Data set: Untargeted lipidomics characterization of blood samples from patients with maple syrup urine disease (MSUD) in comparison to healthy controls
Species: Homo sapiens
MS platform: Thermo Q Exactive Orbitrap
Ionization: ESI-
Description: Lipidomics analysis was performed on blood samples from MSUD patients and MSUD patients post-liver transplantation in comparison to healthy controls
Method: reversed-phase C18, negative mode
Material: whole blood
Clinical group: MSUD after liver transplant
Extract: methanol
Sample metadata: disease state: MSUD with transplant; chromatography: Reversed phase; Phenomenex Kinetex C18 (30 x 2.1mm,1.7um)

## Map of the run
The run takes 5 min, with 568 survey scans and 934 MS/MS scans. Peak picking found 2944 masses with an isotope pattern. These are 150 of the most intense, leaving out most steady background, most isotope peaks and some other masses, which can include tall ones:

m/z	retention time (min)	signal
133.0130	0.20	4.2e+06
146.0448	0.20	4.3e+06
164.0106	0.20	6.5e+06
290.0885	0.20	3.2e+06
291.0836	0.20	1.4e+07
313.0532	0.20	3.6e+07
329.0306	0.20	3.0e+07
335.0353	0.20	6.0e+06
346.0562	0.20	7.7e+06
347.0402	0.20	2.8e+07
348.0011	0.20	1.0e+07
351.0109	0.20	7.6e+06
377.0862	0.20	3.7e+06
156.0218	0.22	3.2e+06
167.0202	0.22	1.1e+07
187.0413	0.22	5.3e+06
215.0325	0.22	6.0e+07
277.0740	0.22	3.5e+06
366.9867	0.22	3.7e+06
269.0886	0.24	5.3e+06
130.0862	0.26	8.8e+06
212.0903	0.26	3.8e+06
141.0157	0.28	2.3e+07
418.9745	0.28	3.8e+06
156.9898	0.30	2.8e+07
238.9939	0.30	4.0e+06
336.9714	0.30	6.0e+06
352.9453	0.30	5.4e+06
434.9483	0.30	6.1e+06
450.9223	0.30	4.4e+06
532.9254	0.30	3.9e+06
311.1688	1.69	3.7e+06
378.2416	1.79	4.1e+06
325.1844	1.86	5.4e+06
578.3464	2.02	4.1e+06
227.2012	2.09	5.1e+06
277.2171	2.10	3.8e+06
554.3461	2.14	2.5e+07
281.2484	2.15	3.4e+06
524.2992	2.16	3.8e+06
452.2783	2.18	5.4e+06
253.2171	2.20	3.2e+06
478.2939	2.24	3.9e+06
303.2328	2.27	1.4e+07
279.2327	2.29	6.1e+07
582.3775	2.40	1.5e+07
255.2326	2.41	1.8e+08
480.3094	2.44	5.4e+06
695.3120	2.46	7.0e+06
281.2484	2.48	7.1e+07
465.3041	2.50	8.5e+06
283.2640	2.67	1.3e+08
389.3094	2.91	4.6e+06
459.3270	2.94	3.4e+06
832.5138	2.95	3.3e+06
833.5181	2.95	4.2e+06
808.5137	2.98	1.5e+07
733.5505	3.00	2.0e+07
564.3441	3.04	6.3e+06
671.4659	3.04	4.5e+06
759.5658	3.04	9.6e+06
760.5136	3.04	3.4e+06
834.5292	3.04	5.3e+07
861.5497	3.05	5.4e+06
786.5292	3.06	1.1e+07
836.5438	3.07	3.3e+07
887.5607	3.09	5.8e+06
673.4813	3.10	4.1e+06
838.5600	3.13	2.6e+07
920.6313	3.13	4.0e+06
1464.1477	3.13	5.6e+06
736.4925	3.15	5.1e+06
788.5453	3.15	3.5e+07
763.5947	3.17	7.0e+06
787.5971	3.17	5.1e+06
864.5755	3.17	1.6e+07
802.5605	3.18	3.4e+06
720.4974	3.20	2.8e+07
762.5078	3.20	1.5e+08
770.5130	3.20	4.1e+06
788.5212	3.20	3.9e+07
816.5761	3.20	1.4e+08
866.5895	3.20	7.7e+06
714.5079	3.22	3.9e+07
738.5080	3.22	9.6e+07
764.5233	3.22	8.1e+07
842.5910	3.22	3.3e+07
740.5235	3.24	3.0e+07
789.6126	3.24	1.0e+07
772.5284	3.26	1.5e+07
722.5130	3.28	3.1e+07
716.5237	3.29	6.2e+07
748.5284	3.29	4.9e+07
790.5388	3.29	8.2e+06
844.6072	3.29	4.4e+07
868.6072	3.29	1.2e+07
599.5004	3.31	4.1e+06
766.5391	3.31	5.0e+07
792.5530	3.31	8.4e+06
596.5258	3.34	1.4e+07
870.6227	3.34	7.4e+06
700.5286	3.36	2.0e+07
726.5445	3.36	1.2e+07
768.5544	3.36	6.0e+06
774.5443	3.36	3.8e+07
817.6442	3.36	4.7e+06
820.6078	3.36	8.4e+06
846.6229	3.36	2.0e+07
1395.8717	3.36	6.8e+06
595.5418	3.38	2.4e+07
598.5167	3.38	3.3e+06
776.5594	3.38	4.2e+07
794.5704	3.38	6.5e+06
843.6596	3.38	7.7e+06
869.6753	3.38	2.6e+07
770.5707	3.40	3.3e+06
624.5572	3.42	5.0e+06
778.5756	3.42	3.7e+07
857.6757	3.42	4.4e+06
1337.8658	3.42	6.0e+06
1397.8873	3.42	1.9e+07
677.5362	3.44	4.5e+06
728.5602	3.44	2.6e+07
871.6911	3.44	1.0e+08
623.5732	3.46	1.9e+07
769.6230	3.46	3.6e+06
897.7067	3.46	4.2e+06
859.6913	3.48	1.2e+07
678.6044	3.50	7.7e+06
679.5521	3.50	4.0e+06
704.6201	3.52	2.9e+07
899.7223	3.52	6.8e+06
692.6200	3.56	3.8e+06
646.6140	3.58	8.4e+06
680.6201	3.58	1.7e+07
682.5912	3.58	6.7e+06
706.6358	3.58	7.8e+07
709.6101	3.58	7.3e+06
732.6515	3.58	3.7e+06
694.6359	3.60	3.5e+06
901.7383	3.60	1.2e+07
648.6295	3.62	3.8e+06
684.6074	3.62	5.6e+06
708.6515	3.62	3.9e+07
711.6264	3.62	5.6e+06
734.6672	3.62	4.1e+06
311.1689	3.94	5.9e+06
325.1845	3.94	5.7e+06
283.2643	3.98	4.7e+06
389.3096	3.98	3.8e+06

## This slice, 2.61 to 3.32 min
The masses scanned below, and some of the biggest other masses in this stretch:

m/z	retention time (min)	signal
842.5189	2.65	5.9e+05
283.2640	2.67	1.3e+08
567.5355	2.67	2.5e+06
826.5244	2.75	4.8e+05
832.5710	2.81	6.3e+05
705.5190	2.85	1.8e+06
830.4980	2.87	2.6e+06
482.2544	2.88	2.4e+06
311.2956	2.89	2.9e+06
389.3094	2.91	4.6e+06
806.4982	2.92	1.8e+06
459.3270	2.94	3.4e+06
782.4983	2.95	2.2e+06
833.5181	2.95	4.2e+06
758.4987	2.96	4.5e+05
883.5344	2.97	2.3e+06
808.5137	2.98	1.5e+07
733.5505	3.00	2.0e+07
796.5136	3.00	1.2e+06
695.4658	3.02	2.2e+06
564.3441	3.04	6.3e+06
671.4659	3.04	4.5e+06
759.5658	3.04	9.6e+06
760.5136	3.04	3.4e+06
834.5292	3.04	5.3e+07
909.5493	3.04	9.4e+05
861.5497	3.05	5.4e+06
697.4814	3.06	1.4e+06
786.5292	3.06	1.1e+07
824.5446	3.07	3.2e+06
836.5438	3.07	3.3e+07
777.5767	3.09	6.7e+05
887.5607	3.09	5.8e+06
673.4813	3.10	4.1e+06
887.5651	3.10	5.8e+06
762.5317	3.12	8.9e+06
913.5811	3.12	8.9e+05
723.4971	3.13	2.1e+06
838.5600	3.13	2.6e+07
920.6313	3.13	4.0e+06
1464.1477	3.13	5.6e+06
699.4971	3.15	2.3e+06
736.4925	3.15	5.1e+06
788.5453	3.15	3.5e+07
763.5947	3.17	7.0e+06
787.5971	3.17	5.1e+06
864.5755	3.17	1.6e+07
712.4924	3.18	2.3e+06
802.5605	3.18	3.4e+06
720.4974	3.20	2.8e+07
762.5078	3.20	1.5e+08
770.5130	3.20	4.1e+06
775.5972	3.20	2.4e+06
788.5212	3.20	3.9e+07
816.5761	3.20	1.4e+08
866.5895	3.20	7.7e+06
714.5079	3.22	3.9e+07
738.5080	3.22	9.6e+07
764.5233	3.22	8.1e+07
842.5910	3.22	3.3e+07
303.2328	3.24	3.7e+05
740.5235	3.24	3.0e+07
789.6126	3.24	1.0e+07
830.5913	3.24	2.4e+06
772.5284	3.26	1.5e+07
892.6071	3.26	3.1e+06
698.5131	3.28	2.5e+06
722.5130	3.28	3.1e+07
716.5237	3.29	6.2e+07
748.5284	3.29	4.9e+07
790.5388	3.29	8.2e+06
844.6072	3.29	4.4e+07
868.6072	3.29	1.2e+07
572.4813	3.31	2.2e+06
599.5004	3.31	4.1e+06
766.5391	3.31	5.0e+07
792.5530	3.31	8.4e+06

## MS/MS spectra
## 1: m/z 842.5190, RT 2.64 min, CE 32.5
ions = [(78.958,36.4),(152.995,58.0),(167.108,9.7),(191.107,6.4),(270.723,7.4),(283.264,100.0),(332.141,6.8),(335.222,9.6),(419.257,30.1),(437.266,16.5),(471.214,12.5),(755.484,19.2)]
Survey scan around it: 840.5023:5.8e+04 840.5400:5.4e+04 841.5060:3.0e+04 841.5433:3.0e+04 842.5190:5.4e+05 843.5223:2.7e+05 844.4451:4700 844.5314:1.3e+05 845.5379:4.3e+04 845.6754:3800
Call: Ion formula C44H77NO12P-; adduct and structure open. Likely class: Glycerophospholipids.
Peak assignments:
- 152.995: C3H6O5P-
- 167.108: C10H15O2-
- 191.107: C12H15O2-
- 283.264: C18H35O2-
- 332.141: C18H23NO3P-
- 335.222: C20H31O4-
- 419.257: C28H35O3-
- 437.266: C21H42O7P-
- 471.214: C23H36O8P-
- 755.484: C41H72O10P-

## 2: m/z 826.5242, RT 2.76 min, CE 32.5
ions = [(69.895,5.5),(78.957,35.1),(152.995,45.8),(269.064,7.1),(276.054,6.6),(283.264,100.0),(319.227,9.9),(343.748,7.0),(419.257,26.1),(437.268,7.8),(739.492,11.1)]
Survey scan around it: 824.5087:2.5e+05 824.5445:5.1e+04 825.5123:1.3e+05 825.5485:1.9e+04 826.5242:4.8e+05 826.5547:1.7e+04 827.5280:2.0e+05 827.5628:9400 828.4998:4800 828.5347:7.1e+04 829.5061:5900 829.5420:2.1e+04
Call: [M-H]- of PS 38:4;O, C44H78NO11P.
Peak assignments:
- 152.995: C3H6O5P-
- 283.264: C18H35O2-
- 319.227: C20H31O3-
- 419.257: C28H35O3-
- 437.268: C28H37O4-

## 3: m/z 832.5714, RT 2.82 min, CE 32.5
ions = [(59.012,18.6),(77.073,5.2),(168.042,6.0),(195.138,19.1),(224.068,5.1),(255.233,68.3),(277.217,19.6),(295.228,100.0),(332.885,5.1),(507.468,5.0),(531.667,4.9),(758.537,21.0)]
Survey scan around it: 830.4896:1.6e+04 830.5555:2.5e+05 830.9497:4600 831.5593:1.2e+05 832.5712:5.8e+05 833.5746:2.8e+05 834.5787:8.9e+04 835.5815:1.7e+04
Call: [M+CH3COO]- of C42H80NO9P. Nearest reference: PC 34:2;O; the fit is partial.
Peak assignments:
- 168.042: C4H11NO4P-
- 195.138: C12H19O2-
- 224.068: C7H15NO5P-
- 255.233: C16H31O2-
- 277.217: C18H29O2-
- 295.228: C18H31O3-

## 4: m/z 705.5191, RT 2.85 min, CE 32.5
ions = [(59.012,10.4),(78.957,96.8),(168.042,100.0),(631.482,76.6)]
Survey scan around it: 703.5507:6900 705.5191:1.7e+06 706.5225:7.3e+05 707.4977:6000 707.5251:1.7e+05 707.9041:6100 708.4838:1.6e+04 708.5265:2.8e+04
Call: Ion formula C37H74N2O8P-; adduct and structure open. Likely class: Sphingolipids.
Peak assignments:
- 168.042: C4H11NO4P-
- 631.482: C34H68N2O6P-

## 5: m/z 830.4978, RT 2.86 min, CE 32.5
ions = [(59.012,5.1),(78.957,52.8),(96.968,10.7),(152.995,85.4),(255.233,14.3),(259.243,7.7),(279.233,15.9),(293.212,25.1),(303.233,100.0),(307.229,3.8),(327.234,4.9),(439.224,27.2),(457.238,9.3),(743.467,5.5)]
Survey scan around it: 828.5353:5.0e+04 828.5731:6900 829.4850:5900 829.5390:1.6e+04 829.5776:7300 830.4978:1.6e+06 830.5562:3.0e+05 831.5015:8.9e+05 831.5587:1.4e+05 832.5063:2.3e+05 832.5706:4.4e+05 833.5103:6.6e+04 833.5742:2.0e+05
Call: PS 20:4_20:4, C46H74NO10P, [M-H]-; phosphatidylserine by its class-specific fragments.
Peak assignments:
- 152.995: C3H6O5P-
- 255.233: C16H31O2-
- 259.243: C19H31-
- 279.233: C18H31O2-
- 293.212: C18H29O3-
- 303.233: C20H31O2-
- 439.224: C23H36O6P-

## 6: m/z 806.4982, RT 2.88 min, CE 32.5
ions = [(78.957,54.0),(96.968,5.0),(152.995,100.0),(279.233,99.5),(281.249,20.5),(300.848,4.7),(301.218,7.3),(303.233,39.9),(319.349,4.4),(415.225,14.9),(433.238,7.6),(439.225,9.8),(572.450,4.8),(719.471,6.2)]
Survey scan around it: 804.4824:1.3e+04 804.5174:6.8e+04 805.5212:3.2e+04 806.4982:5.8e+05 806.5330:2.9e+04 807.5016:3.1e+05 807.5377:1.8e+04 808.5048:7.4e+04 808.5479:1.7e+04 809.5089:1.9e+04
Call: C44H73NO10P-; most likely C44H74NO10P as [M-H]-. No structure assigned. Likely class: Glycerophospholipids.
Peak assignments:
- 152.995: C3H6O5P-
- 279.233: C18H31O2-
- 303.233: C20H31O2-
- 415.225: C21H36O6P-
- 433.238: C28H33O4-
- 439.225: C23H36O6P-

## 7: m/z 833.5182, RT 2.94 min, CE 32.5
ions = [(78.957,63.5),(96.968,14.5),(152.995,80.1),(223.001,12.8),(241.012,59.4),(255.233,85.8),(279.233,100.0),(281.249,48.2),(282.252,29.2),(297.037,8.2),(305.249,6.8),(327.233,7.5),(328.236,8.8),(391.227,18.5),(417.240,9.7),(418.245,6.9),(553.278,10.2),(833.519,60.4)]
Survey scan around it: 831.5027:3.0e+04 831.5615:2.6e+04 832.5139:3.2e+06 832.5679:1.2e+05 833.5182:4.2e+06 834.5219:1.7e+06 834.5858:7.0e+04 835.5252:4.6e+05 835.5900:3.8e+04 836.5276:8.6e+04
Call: Level 3: PI 16:0_18:2 | C43H79O13P | [M-H]-.
Peak assignments:
- 152.995: C3H6O5P-
- 223.001: C6H8O7P-
- 241.012: C6H10O8P-
- 255.233: C16H31O2-
- 279.233: C18H31O2-
- 281.249: C18H33O2-
- 297.037: C9H14O9P-
- 327.233: C22H31O2-
- 391.227: C26H31O3-
- 417.240: C21H38O6P-
- 553.278: C25H46O11P-
- 833.519: precursor

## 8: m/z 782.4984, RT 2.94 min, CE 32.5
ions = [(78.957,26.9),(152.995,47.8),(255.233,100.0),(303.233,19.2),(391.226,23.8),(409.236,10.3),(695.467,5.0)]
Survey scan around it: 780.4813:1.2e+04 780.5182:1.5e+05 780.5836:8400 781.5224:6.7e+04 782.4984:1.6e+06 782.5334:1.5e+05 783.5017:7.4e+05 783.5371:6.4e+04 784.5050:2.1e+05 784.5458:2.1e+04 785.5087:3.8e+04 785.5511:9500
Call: Fragments are those of a phosphatidylserine. Mass fits PS 16:0_20:4, C42H74NO10P, as [M-H]-.
Peak assignments:
- 152.995: C3H6O5P-
- 255.233: C16H31O2-
- 303.233: C20H31O2-
- 391.226: C26H31O3-
- 409.236: C19H38O7P-

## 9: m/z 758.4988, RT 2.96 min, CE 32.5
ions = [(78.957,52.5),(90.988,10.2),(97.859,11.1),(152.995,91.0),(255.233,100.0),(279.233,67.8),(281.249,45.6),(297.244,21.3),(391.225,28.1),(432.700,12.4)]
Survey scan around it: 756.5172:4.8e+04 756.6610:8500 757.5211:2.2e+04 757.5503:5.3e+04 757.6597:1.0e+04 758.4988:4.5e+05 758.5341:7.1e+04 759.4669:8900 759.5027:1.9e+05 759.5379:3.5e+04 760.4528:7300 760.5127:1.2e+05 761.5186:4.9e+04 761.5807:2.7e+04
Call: C40H73NO10P-; most likely C40H74NO10P as [M-H]-. No structure assigned. Likely class: Glycerophospholipids.
Peak assignments:
- 152.995: C3H6O5P-
- 255.233: C16H31O2-
- 279.233: C18H31O2-
- 297.244: C18H33O3-
- 391.225: C19H36O6P-

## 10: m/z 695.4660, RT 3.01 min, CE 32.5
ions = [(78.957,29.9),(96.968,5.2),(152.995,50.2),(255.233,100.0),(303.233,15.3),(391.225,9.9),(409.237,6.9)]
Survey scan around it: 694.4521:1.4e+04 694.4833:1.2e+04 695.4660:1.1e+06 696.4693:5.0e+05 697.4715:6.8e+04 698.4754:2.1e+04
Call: PA 16:0_20:4, C39H69O8P, [M-H]-; phosphatidic acid by its class-specific fragments. Chain lengths come from the fragments; sn-positions and double-bond positions are open.
Peak assignments:
- 152.995: C3H6O5P-
- 255.233: C16H31O2-
- 303.233: C20H31O2-
- 391.225: C19H36O6P-

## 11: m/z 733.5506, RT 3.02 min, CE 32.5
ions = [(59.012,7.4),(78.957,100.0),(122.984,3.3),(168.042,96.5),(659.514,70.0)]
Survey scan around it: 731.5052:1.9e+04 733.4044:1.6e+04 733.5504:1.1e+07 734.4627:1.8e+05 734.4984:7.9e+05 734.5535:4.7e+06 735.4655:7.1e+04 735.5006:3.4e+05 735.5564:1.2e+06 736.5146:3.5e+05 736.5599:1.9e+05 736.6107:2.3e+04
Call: Ion formula C39H78N2O8P-; adduct and structure open.

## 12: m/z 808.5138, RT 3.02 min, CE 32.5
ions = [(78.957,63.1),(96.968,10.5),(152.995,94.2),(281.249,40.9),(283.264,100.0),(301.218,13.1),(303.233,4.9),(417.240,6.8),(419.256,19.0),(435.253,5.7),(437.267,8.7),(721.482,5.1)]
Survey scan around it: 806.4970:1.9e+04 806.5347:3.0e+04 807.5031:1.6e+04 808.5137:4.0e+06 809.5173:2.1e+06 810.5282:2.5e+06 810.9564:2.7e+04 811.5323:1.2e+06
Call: PS 38:5, C44H76NO10P, [M-H]-; phosphatidylserine by its class-specific fragments. Sum composition; the individual chains are not resolved.
Peak assignments:
- 152.995: C3H6O5P-
- 281.249: C18H33O2-
- 283.264: C18H35O2-
- 303.233: C20H31O2-
- 417.240: C21H38O6P-
- 419.256: C21H40O6P-
- 435.253: C28H35O4-
- 437.267: C21H42O7P-

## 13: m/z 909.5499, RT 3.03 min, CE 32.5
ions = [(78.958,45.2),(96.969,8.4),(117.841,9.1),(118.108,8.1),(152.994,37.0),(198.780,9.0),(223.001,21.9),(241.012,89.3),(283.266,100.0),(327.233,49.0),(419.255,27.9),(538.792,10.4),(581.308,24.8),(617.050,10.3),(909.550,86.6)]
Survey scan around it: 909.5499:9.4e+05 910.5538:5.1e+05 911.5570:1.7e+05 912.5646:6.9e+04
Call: [M-H]- of C49H83O13P. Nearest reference: PI 40:6; the fit is partial. Only the total of carbons and double bonds is known. Belongs to phosphatidylinositol.
Peak assignments:
- 152.994: C3H6O5P-
- 223.001: C6H8O7P-
- 241.012: C6H10O8P-
- 419.255: C21H40O6P-
- 581.308: C27H50O11P-
- 909.550: precursor

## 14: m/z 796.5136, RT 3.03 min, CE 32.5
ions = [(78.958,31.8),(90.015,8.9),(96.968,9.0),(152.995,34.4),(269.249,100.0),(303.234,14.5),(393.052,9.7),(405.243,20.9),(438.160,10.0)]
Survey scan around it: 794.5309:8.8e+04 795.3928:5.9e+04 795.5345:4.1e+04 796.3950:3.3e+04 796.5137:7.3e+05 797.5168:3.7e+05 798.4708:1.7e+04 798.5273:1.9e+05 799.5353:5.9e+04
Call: C43H75NO10P-; most likely C43H76NO10P as [M-H]-. No structure assigned.
Peak assignments:
- 152.995: C3H6O5P-
- 269.249: C17H33O2-
- 405.243: C27H33O3-

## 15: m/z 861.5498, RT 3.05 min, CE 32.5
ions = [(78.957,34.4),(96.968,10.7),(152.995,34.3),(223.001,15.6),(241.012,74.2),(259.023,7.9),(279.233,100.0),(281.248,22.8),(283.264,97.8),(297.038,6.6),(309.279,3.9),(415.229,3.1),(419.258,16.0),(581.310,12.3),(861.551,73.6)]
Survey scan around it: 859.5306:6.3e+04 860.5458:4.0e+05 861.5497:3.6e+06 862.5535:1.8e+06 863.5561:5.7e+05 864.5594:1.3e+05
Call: Lipid: PI 18:0_18:2 (C45H83O13P, [M-H]-).
Peak assignments:
- 152.995: C3H6O5P-
- 223.001: C6H8O7P-
- 241.012: C6H10O8P-
- 279.233: C18H31O2-
- 281.248: C18H33O2-
- 283.264: C18H35O2-
- 419.258: C28H35O3-
- 861.551: precursor

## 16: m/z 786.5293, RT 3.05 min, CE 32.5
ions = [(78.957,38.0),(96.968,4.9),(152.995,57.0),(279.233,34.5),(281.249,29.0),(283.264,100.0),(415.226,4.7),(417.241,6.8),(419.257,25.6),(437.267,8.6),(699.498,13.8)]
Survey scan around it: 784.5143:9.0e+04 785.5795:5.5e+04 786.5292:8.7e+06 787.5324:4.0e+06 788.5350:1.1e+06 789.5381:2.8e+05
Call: Fragments are those of a phosphatidylserine. Mass fits PS 36:2, C42H78NO10P, as [M-H]-.
Peak assignments:
- 152.995: C3H6O5P-
- 279.233: C18H31O2-
- 281.249: C18H33O2-
- 283.264: C18H35O2-
- 417.241: C21H38O6P-
- 419.257: C21H40O6P-
- 437.267: C21H42O7P-

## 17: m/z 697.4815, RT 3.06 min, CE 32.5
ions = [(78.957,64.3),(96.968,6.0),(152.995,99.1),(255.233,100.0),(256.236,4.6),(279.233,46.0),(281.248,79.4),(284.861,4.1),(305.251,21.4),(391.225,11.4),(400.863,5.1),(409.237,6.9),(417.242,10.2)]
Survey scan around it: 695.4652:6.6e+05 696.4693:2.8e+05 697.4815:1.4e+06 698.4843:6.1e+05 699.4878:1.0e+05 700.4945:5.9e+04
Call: The fragments point to phosphatidic acid: PA 18:1_18:2, C39H71O8P, [M-H]-.
Peak assignments:
- 152.995: C3H6O5P-
- 255.233: C16H31O2-
- 279.233: C18H31O2-
- 281.248: C18H33O2-
- 391.225: C19H36O6P-

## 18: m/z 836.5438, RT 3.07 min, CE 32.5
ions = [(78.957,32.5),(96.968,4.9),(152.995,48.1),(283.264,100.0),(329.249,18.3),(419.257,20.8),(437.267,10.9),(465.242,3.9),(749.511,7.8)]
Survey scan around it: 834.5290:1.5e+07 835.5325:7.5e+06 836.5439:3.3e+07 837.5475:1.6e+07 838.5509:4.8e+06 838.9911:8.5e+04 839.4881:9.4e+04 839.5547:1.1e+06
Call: PS 18:0_22:5, C46H80NO10P, [M-H]-; phosphatidylserine by its class-specific fragments.
Peak assignments:
- 152.995: C3H6O5P-
- 283.264: C18H35O2-
- 419.257: C28H35O3-
- 437.267: C21H42O7P-
- 749.511: C43H74O8P-

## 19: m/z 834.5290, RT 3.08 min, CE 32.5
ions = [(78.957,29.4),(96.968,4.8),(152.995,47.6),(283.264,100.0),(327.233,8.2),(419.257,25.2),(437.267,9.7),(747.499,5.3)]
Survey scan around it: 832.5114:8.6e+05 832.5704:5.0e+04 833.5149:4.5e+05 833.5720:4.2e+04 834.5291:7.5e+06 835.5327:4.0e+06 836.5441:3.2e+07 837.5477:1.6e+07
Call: Level 3: PS 18:0_22:6 | C46H78NO10P | [M-H]-.
Peak assignments:
- 152.995: C3H6O5P-
- 283.264: C18H35O2-
- 327.233: C22H31O2-
- 419.257: C21H40O6P-
- 437.267: C21H42O7P-

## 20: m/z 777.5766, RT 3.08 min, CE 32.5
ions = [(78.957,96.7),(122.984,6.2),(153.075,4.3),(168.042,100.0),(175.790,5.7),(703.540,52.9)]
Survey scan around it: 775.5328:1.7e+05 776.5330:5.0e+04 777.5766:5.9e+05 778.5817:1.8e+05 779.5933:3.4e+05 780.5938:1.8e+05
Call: C41H82N2O9P-; most likely C39H79N2O7P as [M+CH3COO]-. No structure assigned. Likely class: Sphingolipids.
Peak assignments:
- 122.984: C2H4O4P-
- 168.042: C4H11NO4P-
- 703.540: C38H76N2O7P-

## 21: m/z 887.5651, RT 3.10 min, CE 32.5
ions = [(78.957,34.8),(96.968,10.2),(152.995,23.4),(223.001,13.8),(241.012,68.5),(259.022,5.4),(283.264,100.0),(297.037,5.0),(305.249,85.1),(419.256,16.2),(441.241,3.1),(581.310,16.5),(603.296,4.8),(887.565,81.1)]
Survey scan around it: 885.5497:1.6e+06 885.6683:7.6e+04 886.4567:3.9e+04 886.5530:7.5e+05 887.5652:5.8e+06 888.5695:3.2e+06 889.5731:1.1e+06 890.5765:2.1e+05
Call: phosphatidylinositol; PI 18:0_20:3; C47H85O13P; [M-H]-.
Peak assignments:
- 152.995: C3H6O5P-
- 223.001: C6H8O7P-
- 241.012: C6H10O8P-
- 259.022: C6H12O9P-
- 283.264: C18H35O2-
- 297.037: C9H14O9P-
- 305.249: C20H33O2-
- 419.256: C21H40O6P-
- 887.565: precursor

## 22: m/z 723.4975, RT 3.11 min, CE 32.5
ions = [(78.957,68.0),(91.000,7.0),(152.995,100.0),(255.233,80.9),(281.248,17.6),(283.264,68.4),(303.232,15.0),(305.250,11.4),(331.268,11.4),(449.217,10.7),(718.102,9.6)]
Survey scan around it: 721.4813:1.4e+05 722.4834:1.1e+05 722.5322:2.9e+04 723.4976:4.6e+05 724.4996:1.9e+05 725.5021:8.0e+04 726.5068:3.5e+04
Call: [M-H]- of PA 18:0_20:4, C41H73O8P (rule-based lipid annotation). Double-bond positions are not determined.
Peak assignments:
- 152.995: C3H6O5P-
- 255.233: C16H31O2-
- 281.248: C18H33O2-
- 283.264: C18H35O2-
- 303.232: C20H31O2-

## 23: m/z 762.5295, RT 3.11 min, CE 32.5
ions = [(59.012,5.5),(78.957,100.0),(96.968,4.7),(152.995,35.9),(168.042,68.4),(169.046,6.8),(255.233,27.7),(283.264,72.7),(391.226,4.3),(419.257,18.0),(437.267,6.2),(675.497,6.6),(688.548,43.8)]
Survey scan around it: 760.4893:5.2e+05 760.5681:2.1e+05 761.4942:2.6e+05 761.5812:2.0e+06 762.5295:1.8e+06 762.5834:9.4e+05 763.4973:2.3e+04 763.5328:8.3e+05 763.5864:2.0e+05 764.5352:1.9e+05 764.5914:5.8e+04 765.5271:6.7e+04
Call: Lipid: PS 16:0_18:0 (C40H78NO10P, [M-H]-). Branching and the place of the chain on the backbone are not determined.
Peak assignments:
- 152.995: C3H6O5P-
- 168.042: C4H11NO4P-
- 255.233: C16H31O2-
- 283.264: C18H35O2-
- 391.226: C26H31O3-
- 437.267: C21H42O7P-

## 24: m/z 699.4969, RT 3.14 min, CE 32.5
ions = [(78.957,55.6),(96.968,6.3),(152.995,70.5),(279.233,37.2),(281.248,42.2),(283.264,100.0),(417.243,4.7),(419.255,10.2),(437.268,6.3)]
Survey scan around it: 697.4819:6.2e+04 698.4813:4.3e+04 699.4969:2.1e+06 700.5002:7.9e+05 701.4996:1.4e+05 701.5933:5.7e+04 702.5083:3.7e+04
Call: PA 36:2, C39H73O8P, [M-H]-; phosphatidic acid by its class-specific fragments. Only the total of carbons and double bonds is known.
Peak assignments:
- 152.995: C3H6O5P-
- 279.233: C18H31O2-
- 281.248: C18H33O2-
- 283.264: C18H35O2-
- 419.255: C21H40O6P-

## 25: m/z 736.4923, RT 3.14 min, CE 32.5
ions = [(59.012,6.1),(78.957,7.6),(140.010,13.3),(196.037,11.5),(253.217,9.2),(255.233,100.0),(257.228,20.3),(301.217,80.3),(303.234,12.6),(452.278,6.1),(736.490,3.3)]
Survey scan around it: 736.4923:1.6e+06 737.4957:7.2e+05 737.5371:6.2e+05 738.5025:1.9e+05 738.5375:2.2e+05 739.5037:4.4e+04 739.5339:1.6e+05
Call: phosphatidylethanolamine; PE 16:0_20:5; C41H72NO8P; [M-H]-. Double-bond positions are not determined.
Peak assignments:
- 140.010: C2H7NO4P-
- 196.037: C5H11NO5P-
- 253.217: C16H29O2-
- 255.233: C16H31O2-
- 257.228: C19H29-
- 301.217: C20H29O2-
- 452.278: C21H43NO7P-
- 736.490: precursor

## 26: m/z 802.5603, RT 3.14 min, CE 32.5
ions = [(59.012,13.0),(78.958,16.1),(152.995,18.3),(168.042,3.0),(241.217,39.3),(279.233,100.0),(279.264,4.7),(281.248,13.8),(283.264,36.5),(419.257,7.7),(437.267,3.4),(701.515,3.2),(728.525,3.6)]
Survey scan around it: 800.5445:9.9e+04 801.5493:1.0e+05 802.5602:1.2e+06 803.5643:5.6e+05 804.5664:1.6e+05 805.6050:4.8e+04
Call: PC 15:0_18:2, C41H78NO8P, [M+CH3COO]-; phosphatidylcholine by its class-specific fragments. Chain lengths come from the fragments; sn-positions and double-bond positions are open.
Peak assignments:
- 152.995: C3H6O5P-
- 241.217: C15H29O2-
- 279.233: C18H31O2-
- 281.248: C18H33O2-
- 283.264: C18H35O2-
- 419.257: C21H40O6P-

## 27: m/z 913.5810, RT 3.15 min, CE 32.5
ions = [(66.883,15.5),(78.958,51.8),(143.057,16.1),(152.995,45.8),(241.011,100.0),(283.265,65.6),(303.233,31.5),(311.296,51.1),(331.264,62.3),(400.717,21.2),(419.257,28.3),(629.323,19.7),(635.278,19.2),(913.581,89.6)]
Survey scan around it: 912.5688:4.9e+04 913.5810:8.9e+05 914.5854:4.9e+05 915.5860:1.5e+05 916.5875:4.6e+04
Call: PI 40:4, C49H87O13P, [M-H]-; phosphatidylinositol by its class-specific fragments. Sum composition; the individual chains are not resolved.
Peak assignments:
- 152.995: C3H6O5P-
- 241.011: C6H10O8P-
- 303.233: C20H31O2-
- 419.257: C21H40O6P-
- 913.581: precursor

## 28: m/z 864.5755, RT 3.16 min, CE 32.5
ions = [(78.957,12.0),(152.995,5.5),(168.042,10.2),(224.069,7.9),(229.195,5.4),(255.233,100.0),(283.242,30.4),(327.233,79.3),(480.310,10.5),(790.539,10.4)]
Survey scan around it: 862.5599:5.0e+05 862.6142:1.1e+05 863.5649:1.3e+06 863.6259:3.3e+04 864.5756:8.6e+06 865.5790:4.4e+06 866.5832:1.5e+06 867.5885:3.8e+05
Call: Lipid: PC 16:0_22:6 (C46H80NO8P, [M+CH3COO]-). Double-bond positions are not determined.
Peak assignments:
- 152.995: C3H6O5P-
- 168.042: C4H11NO4P-
- 224.069: C7H15NO5P-
- 229.195: C17H25-
- 255.233: C16H31O2-
- 283.242: C21H31-
- 327.233: C22H31O2-
- 480.310: C30H42NO4-
- 790.539: C45H77NO8P-

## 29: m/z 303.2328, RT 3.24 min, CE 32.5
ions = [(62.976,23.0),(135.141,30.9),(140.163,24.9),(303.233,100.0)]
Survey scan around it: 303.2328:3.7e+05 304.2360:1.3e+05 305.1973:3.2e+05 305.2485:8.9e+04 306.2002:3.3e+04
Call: Tentative composition C20H31O2-. Possibly formed in the source.

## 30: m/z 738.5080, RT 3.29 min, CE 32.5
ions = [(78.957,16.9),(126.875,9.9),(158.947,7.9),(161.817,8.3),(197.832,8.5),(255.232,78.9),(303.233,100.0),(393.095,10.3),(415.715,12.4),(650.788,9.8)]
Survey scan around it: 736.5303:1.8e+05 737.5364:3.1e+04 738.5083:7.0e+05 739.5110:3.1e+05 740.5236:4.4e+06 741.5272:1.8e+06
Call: Tentatively the lipid PE 36:4 (C41H74NO8P, [M-H]-). This scan alone may not settle the call.
Peak assignments:
- 255.232: C16H31O2-
- 303.233: C20H31O2-

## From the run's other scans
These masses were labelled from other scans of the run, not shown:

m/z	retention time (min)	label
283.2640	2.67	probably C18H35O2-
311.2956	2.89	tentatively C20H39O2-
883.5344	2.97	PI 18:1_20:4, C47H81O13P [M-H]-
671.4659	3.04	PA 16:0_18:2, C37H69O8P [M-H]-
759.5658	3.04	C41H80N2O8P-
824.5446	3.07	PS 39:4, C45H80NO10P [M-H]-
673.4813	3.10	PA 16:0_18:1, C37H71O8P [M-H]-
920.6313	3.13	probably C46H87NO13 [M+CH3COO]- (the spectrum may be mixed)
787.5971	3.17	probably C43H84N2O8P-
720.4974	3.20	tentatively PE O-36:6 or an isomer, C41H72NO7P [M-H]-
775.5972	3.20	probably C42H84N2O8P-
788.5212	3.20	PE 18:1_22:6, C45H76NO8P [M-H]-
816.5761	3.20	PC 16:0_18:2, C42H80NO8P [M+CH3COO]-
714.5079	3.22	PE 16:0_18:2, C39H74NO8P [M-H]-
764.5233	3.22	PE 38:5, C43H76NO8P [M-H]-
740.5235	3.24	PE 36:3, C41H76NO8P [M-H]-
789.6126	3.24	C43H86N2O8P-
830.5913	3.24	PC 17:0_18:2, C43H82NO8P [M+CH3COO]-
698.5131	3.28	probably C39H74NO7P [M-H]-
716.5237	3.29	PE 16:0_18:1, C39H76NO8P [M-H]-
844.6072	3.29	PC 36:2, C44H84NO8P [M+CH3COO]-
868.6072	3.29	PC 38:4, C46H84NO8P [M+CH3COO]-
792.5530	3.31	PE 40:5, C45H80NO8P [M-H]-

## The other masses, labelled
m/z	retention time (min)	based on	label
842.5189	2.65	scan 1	C44H77NO12P-
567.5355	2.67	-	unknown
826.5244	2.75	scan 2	PS 38:4;O, C44H78NO11P [M-H]-
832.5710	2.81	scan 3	tentatively PC 34:2;O or an isomer, C42H80NO9P [M+CH3COO]-
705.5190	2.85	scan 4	C37H74N2O8P-
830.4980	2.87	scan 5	PS 20:4_20:4, C46H74NO10P [M-H]-
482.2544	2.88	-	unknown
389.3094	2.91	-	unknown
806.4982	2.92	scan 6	probably C44H74NO10P [M-H]-
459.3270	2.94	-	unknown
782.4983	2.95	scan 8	PS 16:0_20:4, C42H74NO10P [M-H]-
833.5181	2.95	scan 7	PI 16:0_18:2, C43H79O13P [M-H]-
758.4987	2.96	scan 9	probably C40H74NO10P [M-H]-
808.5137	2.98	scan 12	PS 38:5, C44H76NO10P [M-H]-
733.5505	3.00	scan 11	probably C39H78N2O8P-
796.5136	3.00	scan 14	probably C43H76NO10P [M-H]-
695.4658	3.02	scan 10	PA 16:0_20:4, C39H69O8P [M-H]-
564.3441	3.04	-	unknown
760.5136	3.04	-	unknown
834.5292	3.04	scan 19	PS 18:0_22:6, C46H78NO10P [M-H]-
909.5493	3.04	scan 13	tentatively PI 40:6 or an isomer, C49H83O13P [M-H]-
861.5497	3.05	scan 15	PI 18:0_18:2, C45H83O13P [M-H]-
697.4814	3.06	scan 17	PA 18:1_18:2, C39H71O8P [M-H]-
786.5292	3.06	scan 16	PS 36:2, C42H78NO10P [M-H]-
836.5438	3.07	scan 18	PS 18:0_22:5, C46H80NO10P [M-H]-
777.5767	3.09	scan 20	probably C39H79N2O7P [M+CH3COO]-
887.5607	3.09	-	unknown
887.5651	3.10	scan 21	PI 18:0_20:3, C47H85O13P [M-H]-
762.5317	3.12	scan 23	PS 16:0_18:0, C40H78NO10P [M-H]-
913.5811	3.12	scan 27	PI 40:4, C49H87O13P [M-H]-
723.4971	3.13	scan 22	PA 18:0_20:4, C41H73O8P [M-H]-
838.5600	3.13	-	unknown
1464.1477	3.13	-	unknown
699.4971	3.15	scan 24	PA 36:2, C39H73O8P [M-H]-
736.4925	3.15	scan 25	PE 16:0_20:5, C41H72NO8P [M-H]-
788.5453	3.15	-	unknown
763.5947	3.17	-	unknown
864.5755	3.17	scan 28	PC 16:0_22:6, C46H80NO8P [M+CH3COO]-
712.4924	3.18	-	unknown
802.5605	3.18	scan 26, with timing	PC 15:0_18:2, C41H78NO8P [M+CH3COO]-, though it may just be [M+HCOO]- of the molecule that gives 816.5761 (PC 16:0_18:2)
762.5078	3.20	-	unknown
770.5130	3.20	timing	probably [M-H-H2O]- of the molecule that gives 788.5212 (PE 18:1_22:6)
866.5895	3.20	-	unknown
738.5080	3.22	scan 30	tentatively PE 36:4, C41H74NO8P [M-H]-
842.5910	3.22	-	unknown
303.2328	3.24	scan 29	tentatively C20H31O2-
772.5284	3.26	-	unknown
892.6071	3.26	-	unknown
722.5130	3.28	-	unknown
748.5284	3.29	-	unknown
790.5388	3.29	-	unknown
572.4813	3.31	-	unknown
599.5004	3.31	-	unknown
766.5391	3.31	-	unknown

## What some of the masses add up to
- At 3.20 min, 2 masses probably come from one molecule, PE 18:1_22:6 (C45H76NO8P): 788.5212 [M-H]- and 770.5130 [M-H-H2O]-.